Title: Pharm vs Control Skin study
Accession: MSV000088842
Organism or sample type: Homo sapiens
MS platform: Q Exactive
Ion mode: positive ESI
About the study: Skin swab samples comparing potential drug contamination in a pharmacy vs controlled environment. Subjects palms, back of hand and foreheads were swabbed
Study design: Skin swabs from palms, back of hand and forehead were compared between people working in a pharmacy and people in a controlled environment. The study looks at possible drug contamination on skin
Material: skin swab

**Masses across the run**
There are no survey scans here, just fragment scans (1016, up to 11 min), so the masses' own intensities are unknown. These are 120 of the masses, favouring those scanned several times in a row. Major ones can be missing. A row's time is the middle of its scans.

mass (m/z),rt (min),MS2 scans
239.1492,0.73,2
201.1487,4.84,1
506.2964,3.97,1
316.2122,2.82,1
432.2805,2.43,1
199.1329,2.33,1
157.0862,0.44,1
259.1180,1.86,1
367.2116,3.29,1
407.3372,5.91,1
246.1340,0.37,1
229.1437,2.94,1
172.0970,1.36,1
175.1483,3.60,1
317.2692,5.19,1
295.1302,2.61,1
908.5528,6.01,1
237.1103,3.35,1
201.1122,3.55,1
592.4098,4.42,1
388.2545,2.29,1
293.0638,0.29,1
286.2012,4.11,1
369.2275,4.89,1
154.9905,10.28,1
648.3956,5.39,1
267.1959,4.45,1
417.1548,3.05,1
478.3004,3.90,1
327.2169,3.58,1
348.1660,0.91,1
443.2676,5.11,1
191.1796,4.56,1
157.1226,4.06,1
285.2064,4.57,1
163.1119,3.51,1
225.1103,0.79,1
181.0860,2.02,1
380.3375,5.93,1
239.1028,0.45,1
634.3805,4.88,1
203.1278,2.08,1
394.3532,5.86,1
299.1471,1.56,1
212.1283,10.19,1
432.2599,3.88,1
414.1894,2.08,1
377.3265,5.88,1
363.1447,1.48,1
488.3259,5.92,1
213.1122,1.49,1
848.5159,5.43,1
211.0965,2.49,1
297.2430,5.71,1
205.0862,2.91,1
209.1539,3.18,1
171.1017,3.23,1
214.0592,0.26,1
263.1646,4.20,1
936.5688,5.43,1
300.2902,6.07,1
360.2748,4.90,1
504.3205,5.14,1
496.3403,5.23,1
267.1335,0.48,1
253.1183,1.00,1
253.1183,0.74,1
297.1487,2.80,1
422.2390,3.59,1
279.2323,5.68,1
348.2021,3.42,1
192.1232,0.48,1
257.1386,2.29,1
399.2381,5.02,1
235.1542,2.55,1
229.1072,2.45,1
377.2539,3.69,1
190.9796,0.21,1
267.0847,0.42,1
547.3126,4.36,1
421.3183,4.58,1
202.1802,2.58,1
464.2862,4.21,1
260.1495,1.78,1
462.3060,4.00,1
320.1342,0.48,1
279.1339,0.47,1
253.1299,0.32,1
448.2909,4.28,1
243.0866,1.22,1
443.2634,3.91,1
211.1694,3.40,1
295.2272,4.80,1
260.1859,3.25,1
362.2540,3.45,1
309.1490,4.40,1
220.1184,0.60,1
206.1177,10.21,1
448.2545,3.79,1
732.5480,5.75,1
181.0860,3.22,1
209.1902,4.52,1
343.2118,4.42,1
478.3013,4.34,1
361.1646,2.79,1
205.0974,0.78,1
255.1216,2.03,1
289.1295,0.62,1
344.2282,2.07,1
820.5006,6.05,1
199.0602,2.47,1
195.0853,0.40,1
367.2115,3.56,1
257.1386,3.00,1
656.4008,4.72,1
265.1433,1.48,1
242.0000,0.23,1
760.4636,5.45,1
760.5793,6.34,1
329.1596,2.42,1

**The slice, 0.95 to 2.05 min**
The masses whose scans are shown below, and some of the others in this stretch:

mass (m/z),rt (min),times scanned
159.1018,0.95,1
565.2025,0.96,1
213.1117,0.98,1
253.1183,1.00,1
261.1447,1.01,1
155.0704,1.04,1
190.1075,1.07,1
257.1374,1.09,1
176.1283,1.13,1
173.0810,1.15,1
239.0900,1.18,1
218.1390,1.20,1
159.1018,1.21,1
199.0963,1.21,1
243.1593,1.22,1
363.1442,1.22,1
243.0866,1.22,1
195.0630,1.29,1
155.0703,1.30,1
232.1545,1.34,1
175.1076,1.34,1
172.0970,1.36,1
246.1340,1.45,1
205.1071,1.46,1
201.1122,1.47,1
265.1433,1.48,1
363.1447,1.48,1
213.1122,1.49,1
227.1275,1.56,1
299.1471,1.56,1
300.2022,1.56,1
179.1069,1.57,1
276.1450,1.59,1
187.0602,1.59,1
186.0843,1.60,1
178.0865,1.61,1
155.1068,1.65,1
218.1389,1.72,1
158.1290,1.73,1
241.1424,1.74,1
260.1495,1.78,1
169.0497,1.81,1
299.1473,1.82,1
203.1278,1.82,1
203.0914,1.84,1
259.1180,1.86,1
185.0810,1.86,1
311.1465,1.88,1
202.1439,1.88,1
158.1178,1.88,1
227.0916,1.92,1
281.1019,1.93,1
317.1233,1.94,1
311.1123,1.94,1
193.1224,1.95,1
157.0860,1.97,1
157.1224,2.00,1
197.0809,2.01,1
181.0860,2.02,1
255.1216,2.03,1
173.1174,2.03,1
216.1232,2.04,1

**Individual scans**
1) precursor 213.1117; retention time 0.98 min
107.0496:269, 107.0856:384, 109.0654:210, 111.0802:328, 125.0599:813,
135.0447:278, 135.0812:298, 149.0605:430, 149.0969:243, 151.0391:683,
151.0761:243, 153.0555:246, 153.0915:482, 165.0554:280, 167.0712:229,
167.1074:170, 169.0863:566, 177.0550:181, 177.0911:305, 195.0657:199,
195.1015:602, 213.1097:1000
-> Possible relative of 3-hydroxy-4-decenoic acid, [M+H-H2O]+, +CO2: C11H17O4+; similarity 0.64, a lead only. Ranked ion formulas (unconfirmed): C11H17O4+, score 0.84. Top candidate: [M+H]+ of C11H16O4. If C11H17O4+: assigned product ions: 195.1015 C11H15O3+, 177.0911 C11H13O2+, 169.0863 C9H13O3+, 167.1074 C10H15O2+, 167.0712 C9H11O3+, 165.0554 C9H9O3+, 153.0915 C9H13O2+, 153.0555 C8H9O3+, 151.0761 C9H11O2+, 151.0391 C8H7O3+, 149.0969 C10H13O+, 149.0605 C9H9O2+, 135.0812 C9H11O+, 135.0447 C8H7O2+, 125.0599 C7H9O2+, 111.0802 C7H11O+, 109.0654 C7H9O+, 107.0856 C8H11+, 107.0496 C7H7O+. Mass differences fit H2O to 195.1015, 2 H2O to 177.0911, C2H4O2 to 153.0915, CH2O2 + H2O to 149.0969.

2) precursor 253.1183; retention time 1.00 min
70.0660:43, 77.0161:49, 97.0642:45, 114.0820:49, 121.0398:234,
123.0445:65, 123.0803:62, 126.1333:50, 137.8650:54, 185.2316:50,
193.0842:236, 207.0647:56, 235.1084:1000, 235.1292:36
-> Ion formula probably C12H17N2O4+. Confidence 0.75.
Annotated peaks: 235.1084 = C12H15N2O3+ loss of H2O; 207.0647 = C11H11O4+ loss of CH6N2; 121.0398 = C6H5N2O+; 97.0642 = C6H9O+; 70.0660 = C4H8N+
Ranked candidates for C12H16N2O4 [M+H]+: 6-[(2-oxo-1H-pyridine-3-carbonyl)amino]hexanoic acid, O=C(O)CCCCCNC(=O)c1ccc[nH]c1=O, p=0.10; not listed, p=0.90

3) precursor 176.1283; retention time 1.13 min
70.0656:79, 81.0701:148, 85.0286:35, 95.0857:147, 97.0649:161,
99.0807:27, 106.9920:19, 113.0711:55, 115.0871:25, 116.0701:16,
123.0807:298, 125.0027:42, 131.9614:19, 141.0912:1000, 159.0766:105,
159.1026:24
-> C8H18NO3+; most likely C8H14O3 as [M+NH4]+. No structure assigned. Confidence 0.93.
Annotated peaks: 141.0912 = C8H13O2+ loss of H2O + NH3; 97.0649 = C6H9O+; 95.0857 = C7H11+; 81.0701 = C6H9+

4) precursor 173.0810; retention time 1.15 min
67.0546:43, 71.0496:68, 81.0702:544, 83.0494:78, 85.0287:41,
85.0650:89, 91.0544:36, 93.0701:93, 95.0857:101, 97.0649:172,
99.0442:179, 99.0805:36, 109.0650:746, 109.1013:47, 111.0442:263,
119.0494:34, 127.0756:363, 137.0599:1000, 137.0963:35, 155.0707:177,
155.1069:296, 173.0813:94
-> Composition C8H13O4+; not identified further. Confidence 1.00.
Annotated peaks: 173.0813 = C8H13O4+ (precursor); 155.0707 = C8H11O3+ loss of H2O; 137.0599 = C8H9O2+ loss of 2 H2O; 127.0756 = C7H11O2+ loss of CH2O2; 111.0442 = C6H7O2+ loss of C2H6O2; 109.0650 = C7H9O+ loss of CH2O2 + H2O; 99.0442 = C5H7O2+ loss of C3H6O2; 97.0649 = C6H9O+ loss of C2H4O3; 95.0857 = C7H11+ loss of CH2O4; 93.0701 = C7H9+ loss of CH4O4; 85.0650 = C5H9O+ loss of C3H4O3; 85.0287 = C4H5O2+ loss of C4H8O2; 83.0494 = C5H7O+ loss of C3H6O3; 81.0702 = C6H9+ loss of C2H4O4; 71.0496 = C4H7O+; 67.0546 = C5H7+

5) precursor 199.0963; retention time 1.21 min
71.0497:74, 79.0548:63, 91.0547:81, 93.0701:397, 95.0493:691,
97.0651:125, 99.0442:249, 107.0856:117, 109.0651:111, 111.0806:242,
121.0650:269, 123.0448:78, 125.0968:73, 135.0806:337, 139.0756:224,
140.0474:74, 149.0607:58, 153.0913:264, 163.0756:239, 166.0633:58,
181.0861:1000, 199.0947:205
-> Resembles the [M+H]+ spectrum of 7,8-dihydroxy-3,5,7-trimethyl-8,8a-dihydro-1H-isochromen-6(7H)-one (CC1=CC2=C(C)C(=O)C(C)(O)C(O)C2CO1, m/z 225.1121); the precursor differs by -C2H2. Formula C10H14O4, [M+H]+. The scaffold is a hypothesis.
Annotated peaks: 199.0947 = C10H15O4+ (precursor); 181.0861 = C10H13O3+ loss of H2O; 163.0756 = C10H11O2+ loss of 2 H2O; 153.0913 = C9H13O2+ loss of CH2O2; 149.0607 = C9H9O2+; 139.0756 = C8H11O2+ loss of C2H4O2; 135.0806 = C9H11O+ loss of CH2O2 + H2O; 125.0968 = C8H13O+ loss of C2H2O3; 123.0448 = C7H7O2+ loss of C3H8O2; 121.0650 = C8H9O+ loss of C2H6O3; 111.0806 = C7H11O+ loss of C3H4O3; 109.0651 = C7H9O+ loss of C3H6O3; 107.0856 = C8H11+ loss of C2H4O4; 97.0651 = C6H9O+; 95.0493 = C6H7O+; 93.0701 = C7H9+; 91.0547 = C7H7+; 79.0548 = C6H7+

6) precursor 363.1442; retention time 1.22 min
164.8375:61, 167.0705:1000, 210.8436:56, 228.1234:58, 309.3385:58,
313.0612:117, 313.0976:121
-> Ion formula probably C19H23O7+. Confidence 0.83.
Annotated peaks: 167.0705 = C9H11O3+

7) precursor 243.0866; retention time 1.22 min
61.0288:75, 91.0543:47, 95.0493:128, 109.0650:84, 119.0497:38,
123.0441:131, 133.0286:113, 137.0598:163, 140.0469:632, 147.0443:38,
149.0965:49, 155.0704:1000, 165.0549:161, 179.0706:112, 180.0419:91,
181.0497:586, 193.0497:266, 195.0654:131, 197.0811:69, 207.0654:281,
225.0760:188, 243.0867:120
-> C11H15O6+; most likely C11H14O6 as [M+H]+. No structure assigned. Confidence 0.99. Likely class: Organooxygen compounds.
Annotated peaks: 243.0867 = C11H15O6+ (precursor); 225.0760 = C11H13O5+ loss of H2O; 207.0654 = C11H11O4+ loss of 2 H2O; 197.0811 = C10H13O4+ loss of CH2O2; 195.0654 = C10H11O4+ loss of CH4O2; 193.0497 = C10H9O4+; 181.0497 = C9H9O4+ loss of C2H6O2; 179.0706 = C10H11O3+ loss of CH2O2 + H2O; 165.0549 = C9H9O3+ loss of C2H6O3; 155.0704 = C8H11O3+ loss of C3H4O3; 140.0469 = C7H8O3+•; 137.0598 = C8H9O2+; 133.0286 = C8H5O2+; 123.0441 = C7H7O2+; 109.0650 = C7H9O+; 95.0493 = C6H7O+; 91.0543 = C7H7+; 61.0288 = C2H5O2+
Ranked candidates for C11H14O6 [M+H]+: 2,3-dihydroxy-1-(4-hydroxy-3,5-dimethoxyphenyl)propan-1-one, COc1cc(C(=O)C(O)CO)cc(OC)c1O, p=0.48; methyl 2-hydroxy-2-(4-hydroxy-3,5-dimethoxyphenyl)acetate, COC(=O)C(O)c1cc(OC)c(O)c(OC)c1, p=0.04; not listed, p=0.48

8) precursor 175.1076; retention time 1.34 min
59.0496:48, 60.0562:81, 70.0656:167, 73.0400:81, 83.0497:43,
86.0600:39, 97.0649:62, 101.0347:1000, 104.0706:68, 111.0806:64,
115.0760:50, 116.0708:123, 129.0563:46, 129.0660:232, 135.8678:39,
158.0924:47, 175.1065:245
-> C7H15N2O3+; most likely C7H14N2O3 as [M+H]+. No structure assigned. Confidence 0.81.
Annotated peaks: 175.1065 = C7H15N2O3+ (precursor); 129.0660 = C5H9N2O2+ loss of C2H6O; 116.0708 = C5H10NO2+ loss of C2H5NO; 115.0760 = C6H11O2+ loss of CH4N2O; 104.0706 = C4H10NO2+ loss of C3H5NO; 101.0347 = C3H5N2O2+ loss of C4H10O; 97.0649 = C6H9O+ loss of CH6N2O2; 83.0497 = C5H7O+ loss of C2H8N2O2; 73.0400 = C2H5N2O+; 70.0656 = C4H8N+; 59.0496 = C3H7O+
Ranked candidates for C7H14N2O3 [M+H]+: 4,5-diethoxyimidazolidin-2-one, CCOC1NC(=O)NC1OCC, p=0.34; not listed, p=0.66

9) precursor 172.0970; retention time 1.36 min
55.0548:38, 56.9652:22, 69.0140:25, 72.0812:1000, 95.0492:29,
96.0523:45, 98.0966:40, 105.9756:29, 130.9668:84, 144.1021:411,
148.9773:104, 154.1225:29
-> Composition C8H14NO3+; not identified further. Confidence 1.00.
Annotated peaks: 144.1021 = C7H14NO2+ loss of CO; 98.0966 = C6H12N+ loss of C2H2O3; 72.0812 = C4H10N+

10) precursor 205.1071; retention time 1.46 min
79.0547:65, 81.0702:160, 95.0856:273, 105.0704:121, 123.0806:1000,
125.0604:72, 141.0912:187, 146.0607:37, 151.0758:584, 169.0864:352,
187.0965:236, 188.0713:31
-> C9H17O5+; most likely C9H16O5 as [M+H]+. No structure assigned. Confidence 0.99.
Annotated peaks: 187.0965 = C9H15O4+ loss of H2O; 169.0864 = C9H13O3+ loss of 2 H2O; 151.0758 = C9H11O2+ loss of 3 H2O; 141.0912 = C8H13O2+ loss of CH2O2 + H2O; 125.0604 = C7H9O2+; 105.0704 = C8H9+; 95.0856 = C7H11+; 81.0702 = C6H9+; 79.0547 = C6H7+
Ranked candidates for C9H16O5 [M+H]+: 4-hydroxynonanedioic acid, O=C(O)CCCCC(O)CCC(=O)O, p=0.15; 3-hydroxynonanedioic acid, O=C(O)CCCCCC(O)CC(=O)O (in silico), p=0.08; 2-hydroxynonanedioic acid, O=C(O)CCCCCCC(O)C(=O)O, p=0.07; not listed, p=0.70

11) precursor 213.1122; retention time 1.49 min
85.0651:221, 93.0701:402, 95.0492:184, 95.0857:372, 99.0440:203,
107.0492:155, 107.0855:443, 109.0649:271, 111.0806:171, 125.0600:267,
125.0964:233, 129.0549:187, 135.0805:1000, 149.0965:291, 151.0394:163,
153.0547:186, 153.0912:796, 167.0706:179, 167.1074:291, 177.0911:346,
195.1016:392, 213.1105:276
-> Ion formula probably C11H17O4+. The call may need more than this one scan. Confidence 0.67.
Annotated peaks: 213.1105 = C11H17O4+ (precursor); 195.1016 = C11H15O3+ loss of H2O; 177.0911 = C11H13O2+ loss of 2 H2O; 167.1074 = C10H15O2+ loss of CH2O2; 167.0706 = C9H11O3+ loss of C2H6O; 153.0912 = C9H13O2+ loss of C2H4O2; 153.0547 = C8H9O3+ loss of C3H8O; 151.0394 = C8H7O3+; 149.0965 = C10H13O+ loss of CH2O2 + H2O; 135.0805 = C9H11O+ loss of C2H6O3; 129.0549 = C6H9O3+ loss of C5H8O; 125.0964 = C8H13O+ loss of C3H4O3; 125.0600 = C7H9O2+ loss of C4H8O2; 111.0806 = C7H11O+; 109.0649 = C7H9O+; 107.0855 = C8H11+; 107.0492 = C7H7O+; 99.0440 = C5H7O2+; 95.0857 = C7H11+; 95.0492 = C6H7O+; 93.0701 = C7H9+; 85.0651 = C5H9O+

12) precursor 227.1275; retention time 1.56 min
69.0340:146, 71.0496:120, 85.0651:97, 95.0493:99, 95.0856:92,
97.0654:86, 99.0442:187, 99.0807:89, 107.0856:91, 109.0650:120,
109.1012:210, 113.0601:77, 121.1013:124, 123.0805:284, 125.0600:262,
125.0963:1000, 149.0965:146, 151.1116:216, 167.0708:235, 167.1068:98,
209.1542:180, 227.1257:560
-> Ranked ion formulas (unconfirmed): C12H19O4+, score 0.85. If C12H19O4+: assigned product ions: 167.1068 C10H15O2+, 167.0708 C9H11O3+, 151.1116 C10H15O+, 149.0965 C10H13O+, 125.0963 C8H13O+, 125.0600 C7H9O2+, 121.1013 C9H13+, 113.0601 C6H9O2+, 109.1012 C8H13+, 109.0650 C7H9O+, 107.0856 C8H11+, 99.0807 C6H11O+, 99.0442 C5H7O2+, 97.0654 C6H9O+, 95.0856 C7H11+, 95.0493 C6H7O+, 85.0651 C5H9O+, 71.0496 C4H7O+, 69.0340 C4H5O+.

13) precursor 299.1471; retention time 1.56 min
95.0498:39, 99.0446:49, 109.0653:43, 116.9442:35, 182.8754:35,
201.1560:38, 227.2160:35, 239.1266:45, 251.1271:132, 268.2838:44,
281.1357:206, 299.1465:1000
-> Ion formula probably C13H24NaO6+. Confidence 0.81.
Annotated peaks: 299.1465 = C13H24NaO6+ (precursor); 281.1357 = C13H22NaO5+ loss of H2O; 239.1266 = C11H20NaO4+ loss of C2H4O2; 109.0653 = C7H9O+; 99.0446 = C5H7O2+; 95.0498 = C6H7O+

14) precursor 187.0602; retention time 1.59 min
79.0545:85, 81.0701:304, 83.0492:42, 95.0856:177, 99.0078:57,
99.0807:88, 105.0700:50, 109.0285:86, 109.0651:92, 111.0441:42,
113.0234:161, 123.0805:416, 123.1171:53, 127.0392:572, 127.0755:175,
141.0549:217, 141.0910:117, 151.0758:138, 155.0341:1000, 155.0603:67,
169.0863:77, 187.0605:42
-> C8H11O5+; most likely C8H10O5 as [M+H]+. No structure assigned. Confidence 0.82.
Annotated peaks: 187.0605 = C8H11O5+ (precursor); 155.0341 = C7H7O4+ loss of CH4O; 141.0549 = C7H9O3+ loss of CH2O2; 127.0392 = C6H7O3+ loss of C2H4O2; 113.0234 = C5H5O3+ loss of C3H6O2; 111.0441 = C6H7O2+ loss of C2H4O3; 109.0651 = C7H9O+ loss of CH2O4; 109.0285 = C6H5O2+ loss of C2H6O3; 99.0807 = C6H11O+ loss of C2O4; 99.0078 = C4H3O3+ loss of C4H8O2; 83.0492 = C5H7O+; 81.0701 = C6H9+; 79.0545 = C6H7+
Ranked candidates for C8H10O5 [M+H]+: methyl 2-(3-methoxy-5-oxo-2H-furan-2-yl)acetate, COC(=O)CC1OC(=O)C=C1OC, p=0.18; not listed, p=0.82

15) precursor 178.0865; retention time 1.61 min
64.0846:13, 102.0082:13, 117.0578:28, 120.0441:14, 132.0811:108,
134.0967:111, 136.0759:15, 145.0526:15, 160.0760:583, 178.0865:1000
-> C10H12NO2+; most likely C10H11NO2 as [M+H]+. No structure assigned. Confidence 0.89.
Annotated peaks: 178.0865 = C10H12NO2+ (precursor); 160.0760 = C10H10NO+ loss of H2O; 134.0967 = C9H12N+ loss of CO2; 132.0811 = C9H10N+ loss of CH2O2
Ranked candidates for C10H11NO2 [M+H]+: CN1CC23CC1C=CC2=CC(=O)O3, p=0.06; 3-(methylaminomethyl)-3H-2-benzofuran-1-one, CNCC1OC(=O)c2ccccc21, p=0.06; not listed, p=0.88

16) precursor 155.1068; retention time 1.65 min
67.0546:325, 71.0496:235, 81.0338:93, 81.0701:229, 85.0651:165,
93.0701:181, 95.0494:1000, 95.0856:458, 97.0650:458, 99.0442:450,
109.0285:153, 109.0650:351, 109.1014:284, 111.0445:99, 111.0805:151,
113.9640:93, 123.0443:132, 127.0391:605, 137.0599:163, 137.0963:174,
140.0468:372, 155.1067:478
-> C9H15O2+; most likely C9H14O2 as [M+H]+. No structure assigned. Confidence 0.83.
Annotated peaks: 155.1067 = C9H15O2+ (precursor); 137.0963 = C9H13O+ loss of H2O; 111.0805 = C7H11O+ loss of C2H4O; 111.0445 = C6H7O2+ loss of C3H8; 109.1014 = C8H13+ loss of CH2O2; 109.0650 = C7H9O+ loss of C2H6O; 99.0442 = C5H7O2+ loss of C4H8; 97.0650 = C6H9O+ loss of C3H6O; 95.0856 = C7H11+ loss of C2H4O2; 95.0494 = C6H7O+ loss of C3H8O; 93.0701 = C7H9+ loss of C2H6O2; 85.0651 = C5H9O+ loss of C4H6O; 81.0701 = C6H9+ loss of C3H6O2; 81.0338 = C5H5O+ loss of C4H10O; 71.0496 = C4H7O+ loss of C5H8O; 67.0546 = C5H7+ loss of C4H8O2

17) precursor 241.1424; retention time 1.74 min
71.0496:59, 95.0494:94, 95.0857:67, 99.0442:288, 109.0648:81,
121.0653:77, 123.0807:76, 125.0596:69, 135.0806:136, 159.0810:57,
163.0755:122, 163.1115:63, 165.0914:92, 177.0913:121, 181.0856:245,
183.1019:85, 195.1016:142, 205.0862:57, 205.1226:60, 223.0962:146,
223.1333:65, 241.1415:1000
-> Mass differences fit C2H6O to 195.1016. Fragments with one fitting formula: 165.0914 C10H13O2+, 135.0806 C9H11O+, 125.0596 C7H9O2+, 121.0653 C8H9O+, 109.0648 C7H9O+, 99.0442 C5H7O2+, 95.0857 C7H11+, 95.0494 C6H7O+, 71.0496 C4H7O+.

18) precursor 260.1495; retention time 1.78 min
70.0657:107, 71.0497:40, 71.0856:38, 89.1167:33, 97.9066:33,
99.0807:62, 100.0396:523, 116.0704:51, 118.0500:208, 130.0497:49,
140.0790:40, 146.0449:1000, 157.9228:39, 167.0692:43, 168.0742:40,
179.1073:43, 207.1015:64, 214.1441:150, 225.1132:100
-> C12H22NO5+; most likely C12H21NO5 as [M+H]+. No structure assigned. Confidence 0.96. Likely class: Carboxylic acids and derivatives.
Annotated peaks: 225.1132 = C12H17O4+ loss of H2O + NH3; 214.1441 = C11H20NO3+ loss of CH2O2; 207.1015 = C12H15O3+ loss of 2 H2O + NH3; 179.1073 = C11H15O2+; 146.0449 = C5H8NO4+; 130.0497 = C5H8NO3+; 118.0500 = C4H8NO3+; 116.0704 = C5H10NO2+; 100.0396 = C4H6NO2+; 99.0807 = C6H11O+; 71.0497 = C4H7O+; 70.0657 = C4H8N+

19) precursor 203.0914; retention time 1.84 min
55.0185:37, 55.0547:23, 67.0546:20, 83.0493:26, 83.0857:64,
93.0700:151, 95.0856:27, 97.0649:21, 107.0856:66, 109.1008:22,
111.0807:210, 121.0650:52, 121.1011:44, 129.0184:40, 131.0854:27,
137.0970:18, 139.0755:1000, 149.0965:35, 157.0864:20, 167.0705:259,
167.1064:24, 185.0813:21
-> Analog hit: Azelaic acid | O=C(O)CCCCCCCC(=O)O | [M+H]+ | delta +13.9793 | +O -H2. That gives C9H14O5 ([M+H]+). Treat the relationship as a lead only.
Annotated peaks: 185.0813 = C9H13O4+ loss of H2O; 167.0705 = C9H11O3+ loss of 2 H2O; 157.0864 = C8H13O3+ loss of CH2O2; 139.0755 = C8H11O2+ loss of CH2O2 + H2O; 121.0650 = C8H9O+; 111.0807 = C7H11O+ loss of C2H4O4; 107.0856 = C8H11+ loss of CH4O5; 97.0649 = C6H9O+; 93.0700 = C7H9+; 83.0857 = C6H11+; 83.0493 = C5H7O+; 67.0546 = C5H7+; 55.0547 = C4H7+; 55.0185 = C3H3O+

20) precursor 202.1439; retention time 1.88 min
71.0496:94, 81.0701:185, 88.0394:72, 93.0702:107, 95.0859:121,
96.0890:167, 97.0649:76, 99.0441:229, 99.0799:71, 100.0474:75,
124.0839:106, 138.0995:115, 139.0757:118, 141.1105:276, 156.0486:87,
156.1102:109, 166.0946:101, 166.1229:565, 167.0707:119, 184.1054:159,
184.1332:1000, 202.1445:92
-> Composition C10H20NO3+; not identified further. Confidence 1.00.
Annotated peaks: 202.1445 = C10H20NO3+ (precursor); 184.1332 = C10H18NO2+ loss of H2O; 166.1229 = C10H16NO+ loss of 2 H2O; 139.0757 = C8H11O2+; 99.0799 = C6H11O+; 99.0441 = C5H7O2+; 97.0649 = C6H9O+; 95.0859 = C7H11+; 93.0702 = C7H9+; 88.0394 = C3H6NO2+; 81.0701 = C6H9+; 71.0496 = C4H7O+

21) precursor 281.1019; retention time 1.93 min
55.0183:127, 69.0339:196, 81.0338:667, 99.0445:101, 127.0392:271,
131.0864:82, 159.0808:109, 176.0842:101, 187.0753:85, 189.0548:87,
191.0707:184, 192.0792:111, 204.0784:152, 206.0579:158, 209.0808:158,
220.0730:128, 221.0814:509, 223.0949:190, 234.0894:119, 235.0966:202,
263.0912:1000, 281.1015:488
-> Composition C14H17O6+; not identified further. Confidence 0.96.
Annotated peaks: 281.1015 = C14H17O6+ (precursor); 263.0912 = C14H15O5+ loss of H2O; 235.0966 = C13H15O4+ loss of CH2O2; 234.0894 = C13H14O4+•; 221.0814 = C12H13O4+ loss of C2H4O2; 220.0730 = C12H12O4+•; 209.0808 = C11H13O4+ loss of C3H4O2; 206.0579 = C11H10O4+•; 204.0784 = C12H12O3+•; 192.0792 = C11H12O3+•; 191.0707 = C11H11O3+ loss of C3H6O3; 189.0548 = C11H9O3+ loss of C3H8O3; 187.0753 = C12H11O2+ loss of C2H6O4; 176.0842 = C11H12O2+•; 159.0808 = C11H11O+; 131.0864 = C10H11+; 127.0392 = C6H7O3+; 99.0445 = C5H7O2+; 81.0338 = C5H5O+; 69.0339 = C4H5O+; 55.0183 = C3H3O+

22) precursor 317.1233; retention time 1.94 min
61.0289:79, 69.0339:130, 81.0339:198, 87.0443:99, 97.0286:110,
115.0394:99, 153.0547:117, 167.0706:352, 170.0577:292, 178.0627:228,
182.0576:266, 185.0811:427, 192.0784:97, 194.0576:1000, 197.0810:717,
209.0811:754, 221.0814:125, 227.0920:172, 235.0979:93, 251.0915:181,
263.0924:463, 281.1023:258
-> C14H21O8+; most likely C14H20O8 as [M+H]+. No structure assigned. Confidence 0.97.
Annotated peaks: 281.1023 = C14H17O6+ loss of 2 H2O; 263.0924 = C14H15O5+ loss of 3 H2O; 251.0915 = C13H15O5+; 227.0920 = C11H15O5+ loss of C3H6O3; 221.0814 = C12H13O4+; 209.0811 = C11H13O4+; 197.0810 = C10H13O4+; 194.0576 = C10H10O4+•; 185.0811 = C9H13O4+; 182.0576 = C9H10O4+•; 178.0627 = C10H10O3+•; 170.0577 = C8H10O4+•; 167.0706 = C9H11O3+; 153.0547 = C8H9O3+; 115.0394 = C5H7O3+; 97.0286 = C5H5O2+; 87.0443 = C4H7O2+; 81.0339 = C5H5O+; 69.0339 = C4H5O+; 61.0289 = C2H5O2+

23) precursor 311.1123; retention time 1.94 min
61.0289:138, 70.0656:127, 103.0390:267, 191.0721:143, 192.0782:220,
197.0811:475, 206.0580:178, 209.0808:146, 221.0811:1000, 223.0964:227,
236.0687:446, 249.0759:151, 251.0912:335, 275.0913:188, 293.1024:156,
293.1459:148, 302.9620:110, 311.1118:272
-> Best formula C15H18O7 as [M+H]+; not identified further.
Annotated peaks: 311.1118 = C15H19O7+ (precursor); 293.1024 = C15H17O6+ loss of H2O; 275.0913 = C15H15O5+ loss of 2 H2O; 251.0912 = C13H15O5+ loss of C2H4O2; 249.0759 = C13H13O5+ loss of C2H6O2; 236.0687 = C12H12O5+•; 223.0964 = C12H15O4+ loss of C3H4O3; 221.0811 = C12H13O4+ loss of C3H6O3; 209.0808 = C11H13O4+; 206.0580 = C11H10O4+•; 197.0811 = C10H13O4+; 192.0782 = C11H12O3+•; 103.0390 = C4H7O3+; 61.0289 = C2H5O2+

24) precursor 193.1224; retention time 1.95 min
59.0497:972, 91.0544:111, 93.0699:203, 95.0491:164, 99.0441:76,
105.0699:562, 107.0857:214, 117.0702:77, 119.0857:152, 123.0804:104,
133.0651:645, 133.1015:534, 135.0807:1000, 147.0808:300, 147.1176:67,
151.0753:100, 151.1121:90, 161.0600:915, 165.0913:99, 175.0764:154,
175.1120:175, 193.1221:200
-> Composition C12H17O2+; not identified further. Confidence 0.99.
Annotated peaks: 193.1221 = C12H17O2+ (precursor); 175.1120 = C12H15O+ loss of H2O; 165.0913 = C10H13O2+ loss of C2H4; 151.1121 = C10H15O+ loss of C2H2O; 151.0753 = C9H11O2+ loss of C3H6; 147.1176 = C11H15+ loss of CH2O2; 147.0808 = C10H11O+ loss of C2H6O; 135.0807 = C9H11O+ loss of C3H6O; 133.1015 = C10H13+ loss of C2H4O2; 133.0651 = C9H9O+ loss of C3H8O; 119.0857 = C9H11+ loss of C3H6O2; 117.0702 = C9H9+ loss of C3H8O2; 107.0857 = C8H11+ loss of C4H6O2; 105.0699 = C8H9+ loss of C4H8O2; 99.0441 = C5H7O2+ loss of C7H10; 95.0491 = C6H7O+ loss of C6H10O; 93.0699 = C7H9+; 91.0544 = C7H7+; 59.0497 = C3H7O+

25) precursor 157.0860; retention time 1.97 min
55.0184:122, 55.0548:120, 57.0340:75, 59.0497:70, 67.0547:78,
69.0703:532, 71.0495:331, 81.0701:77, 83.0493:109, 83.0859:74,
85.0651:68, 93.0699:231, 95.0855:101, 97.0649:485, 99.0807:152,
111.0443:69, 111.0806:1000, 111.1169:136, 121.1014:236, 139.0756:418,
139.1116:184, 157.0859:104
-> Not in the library, but it fragments like FA 9:2 offset by +1.9793 = +O -CH2. Likely C8H12O3, observed as [M+H]+. The formula is firmer than the structure.
Annotated peaks: 157.0859 = C8H13O3+ (precursor); 139.0756 = C8H11O2+ loss of H2O; 111.0806 = C7H11O+ loss of CH2O2; 111.0443 = C6H7O2+ loss of C2H6O; 99.0807 = C6H11O+ loss of C2H2O2; 97.0649 = C6H9O+ loss of C2H4O2; 95.0855 = C7H11+ loss of CH2O3; 93.0699 = C7H9+ loss of CH2O2 + H2O; 85.0651 = C5H9O+ loss of C3H4O2; 83.0859 = C6H11+ loss of C2H2O3; 83.0493 = C5H7O+ loss of C3H6O2; 81.0701 = C6H9+ loss of C2H4O3; 71.0495 = C4H7O+ loss of C4H6O2; 69.0703 = C5H9+ loss of C3H4O3; 67.0547 = C5H7+ loss of C3H6O3; 59.0497 = C3H7O+ loss of C5H6O2; 57.0340 = C3H5O+; 55.0548 = C4H7+

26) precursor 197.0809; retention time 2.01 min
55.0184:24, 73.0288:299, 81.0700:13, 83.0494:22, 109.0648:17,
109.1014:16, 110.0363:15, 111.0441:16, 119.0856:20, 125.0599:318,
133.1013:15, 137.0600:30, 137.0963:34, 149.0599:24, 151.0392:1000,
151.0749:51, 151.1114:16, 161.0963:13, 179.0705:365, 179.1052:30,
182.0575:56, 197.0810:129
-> Composition C10H13O4+; not identified further. Confidence 1.00. Likely class: Organooxygen compounds.
Annotated peaks: 197.0810 = C10H13O4+ (precursor); 179.0705 = C10H11O3+ loss of H2O; 151.0749 = C9H11O2+ loss of CH2O2; 151.0392 = C8H7O3+ loss of C2H6O; 125.0599 = C7H9O2+ loss of C3H4O2; 73.0288 = C3H5O2+

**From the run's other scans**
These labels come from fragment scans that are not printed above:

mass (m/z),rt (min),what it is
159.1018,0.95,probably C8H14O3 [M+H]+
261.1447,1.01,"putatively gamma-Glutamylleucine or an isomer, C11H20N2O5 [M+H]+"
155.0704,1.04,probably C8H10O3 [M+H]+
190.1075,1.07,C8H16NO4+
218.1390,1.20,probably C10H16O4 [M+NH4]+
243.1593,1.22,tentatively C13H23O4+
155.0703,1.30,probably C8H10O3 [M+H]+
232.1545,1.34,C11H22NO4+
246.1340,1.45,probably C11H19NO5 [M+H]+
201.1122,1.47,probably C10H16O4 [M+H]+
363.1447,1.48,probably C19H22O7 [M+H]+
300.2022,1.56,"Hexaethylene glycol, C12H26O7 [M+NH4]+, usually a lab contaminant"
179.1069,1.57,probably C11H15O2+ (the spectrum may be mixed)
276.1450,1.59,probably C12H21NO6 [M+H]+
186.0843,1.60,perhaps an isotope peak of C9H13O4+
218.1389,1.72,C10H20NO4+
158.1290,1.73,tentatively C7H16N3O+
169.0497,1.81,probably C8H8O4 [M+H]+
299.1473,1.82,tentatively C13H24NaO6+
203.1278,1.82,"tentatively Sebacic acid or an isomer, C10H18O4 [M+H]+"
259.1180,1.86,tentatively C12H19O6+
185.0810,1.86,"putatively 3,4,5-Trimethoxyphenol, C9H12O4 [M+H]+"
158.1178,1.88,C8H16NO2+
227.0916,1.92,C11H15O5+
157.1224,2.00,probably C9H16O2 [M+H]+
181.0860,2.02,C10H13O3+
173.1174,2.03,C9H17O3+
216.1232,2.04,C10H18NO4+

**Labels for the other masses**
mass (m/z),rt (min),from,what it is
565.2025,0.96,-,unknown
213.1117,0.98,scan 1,unknown
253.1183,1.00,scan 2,tentatively C12H17N2O4+
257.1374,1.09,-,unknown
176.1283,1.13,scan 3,probably C8H14O3 [M+NH4]+
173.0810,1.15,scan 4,C8H13O4+
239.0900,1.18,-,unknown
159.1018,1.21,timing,probably [M+H]+ of the molecule that gives 176.1283 (C8H14O3)
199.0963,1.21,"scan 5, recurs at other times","probably C10H14O4 [M+H]+ (perhaps background, or a peak's tail)"
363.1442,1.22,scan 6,tentatively C19H23O7+
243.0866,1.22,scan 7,probably C11H14O6 [M+H]+
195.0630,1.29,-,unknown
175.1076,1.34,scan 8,probably C7H14N2O3 [M+H]+
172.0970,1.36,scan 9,C8H14NO3+
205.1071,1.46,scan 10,probably C9H16O5 [M+H]+
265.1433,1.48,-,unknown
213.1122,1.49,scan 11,tentatively C11H17O4+
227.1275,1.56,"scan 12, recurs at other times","unknown (perhaps background, or a peak's tail)"
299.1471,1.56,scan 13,tentatively C13H24NaO6+
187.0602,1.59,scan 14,probably C8H10O5 [M+H]+
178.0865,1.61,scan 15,probably C10H11NO2 [M+H]+
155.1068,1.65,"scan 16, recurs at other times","probably C9H14O2 [M+H]+ (perhaps background, or a peak's tail)"
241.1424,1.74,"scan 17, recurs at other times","unknown (perhaps background, or a peak's tail)"
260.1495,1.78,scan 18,probably C12H21NO5 [M+H]+
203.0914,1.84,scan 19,probably C9H14O5 [M+H]+
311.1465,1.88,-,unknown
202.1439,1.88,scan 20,C10H20NO3+
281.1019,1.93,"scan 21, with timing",probably [M+H-2H2O]+ of the molecule that gives 317.1233 (C14H20O8)
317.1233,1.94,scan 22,probably C14H20O8 [M+H]+
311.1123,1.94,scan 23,probably C15H18O7 [M+H]+
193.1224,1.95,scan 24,C12H17O2+
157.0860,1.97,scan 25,probably C8H12O3 [M+H]+
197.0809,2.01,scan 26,C10H13O4+
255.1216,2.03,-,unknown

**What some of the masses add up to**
- At 1.13 min, 2 masses probably come from one molecule, C8H14O3: 176.1283 [M+NH4]+ and 159.1018 [M+H]+.
- At 1.94 min, 2 masses probably come from one molecule, C14H20O8: 317.1233 [M+H]+ and 281.1019 [M+H-2H2O]+.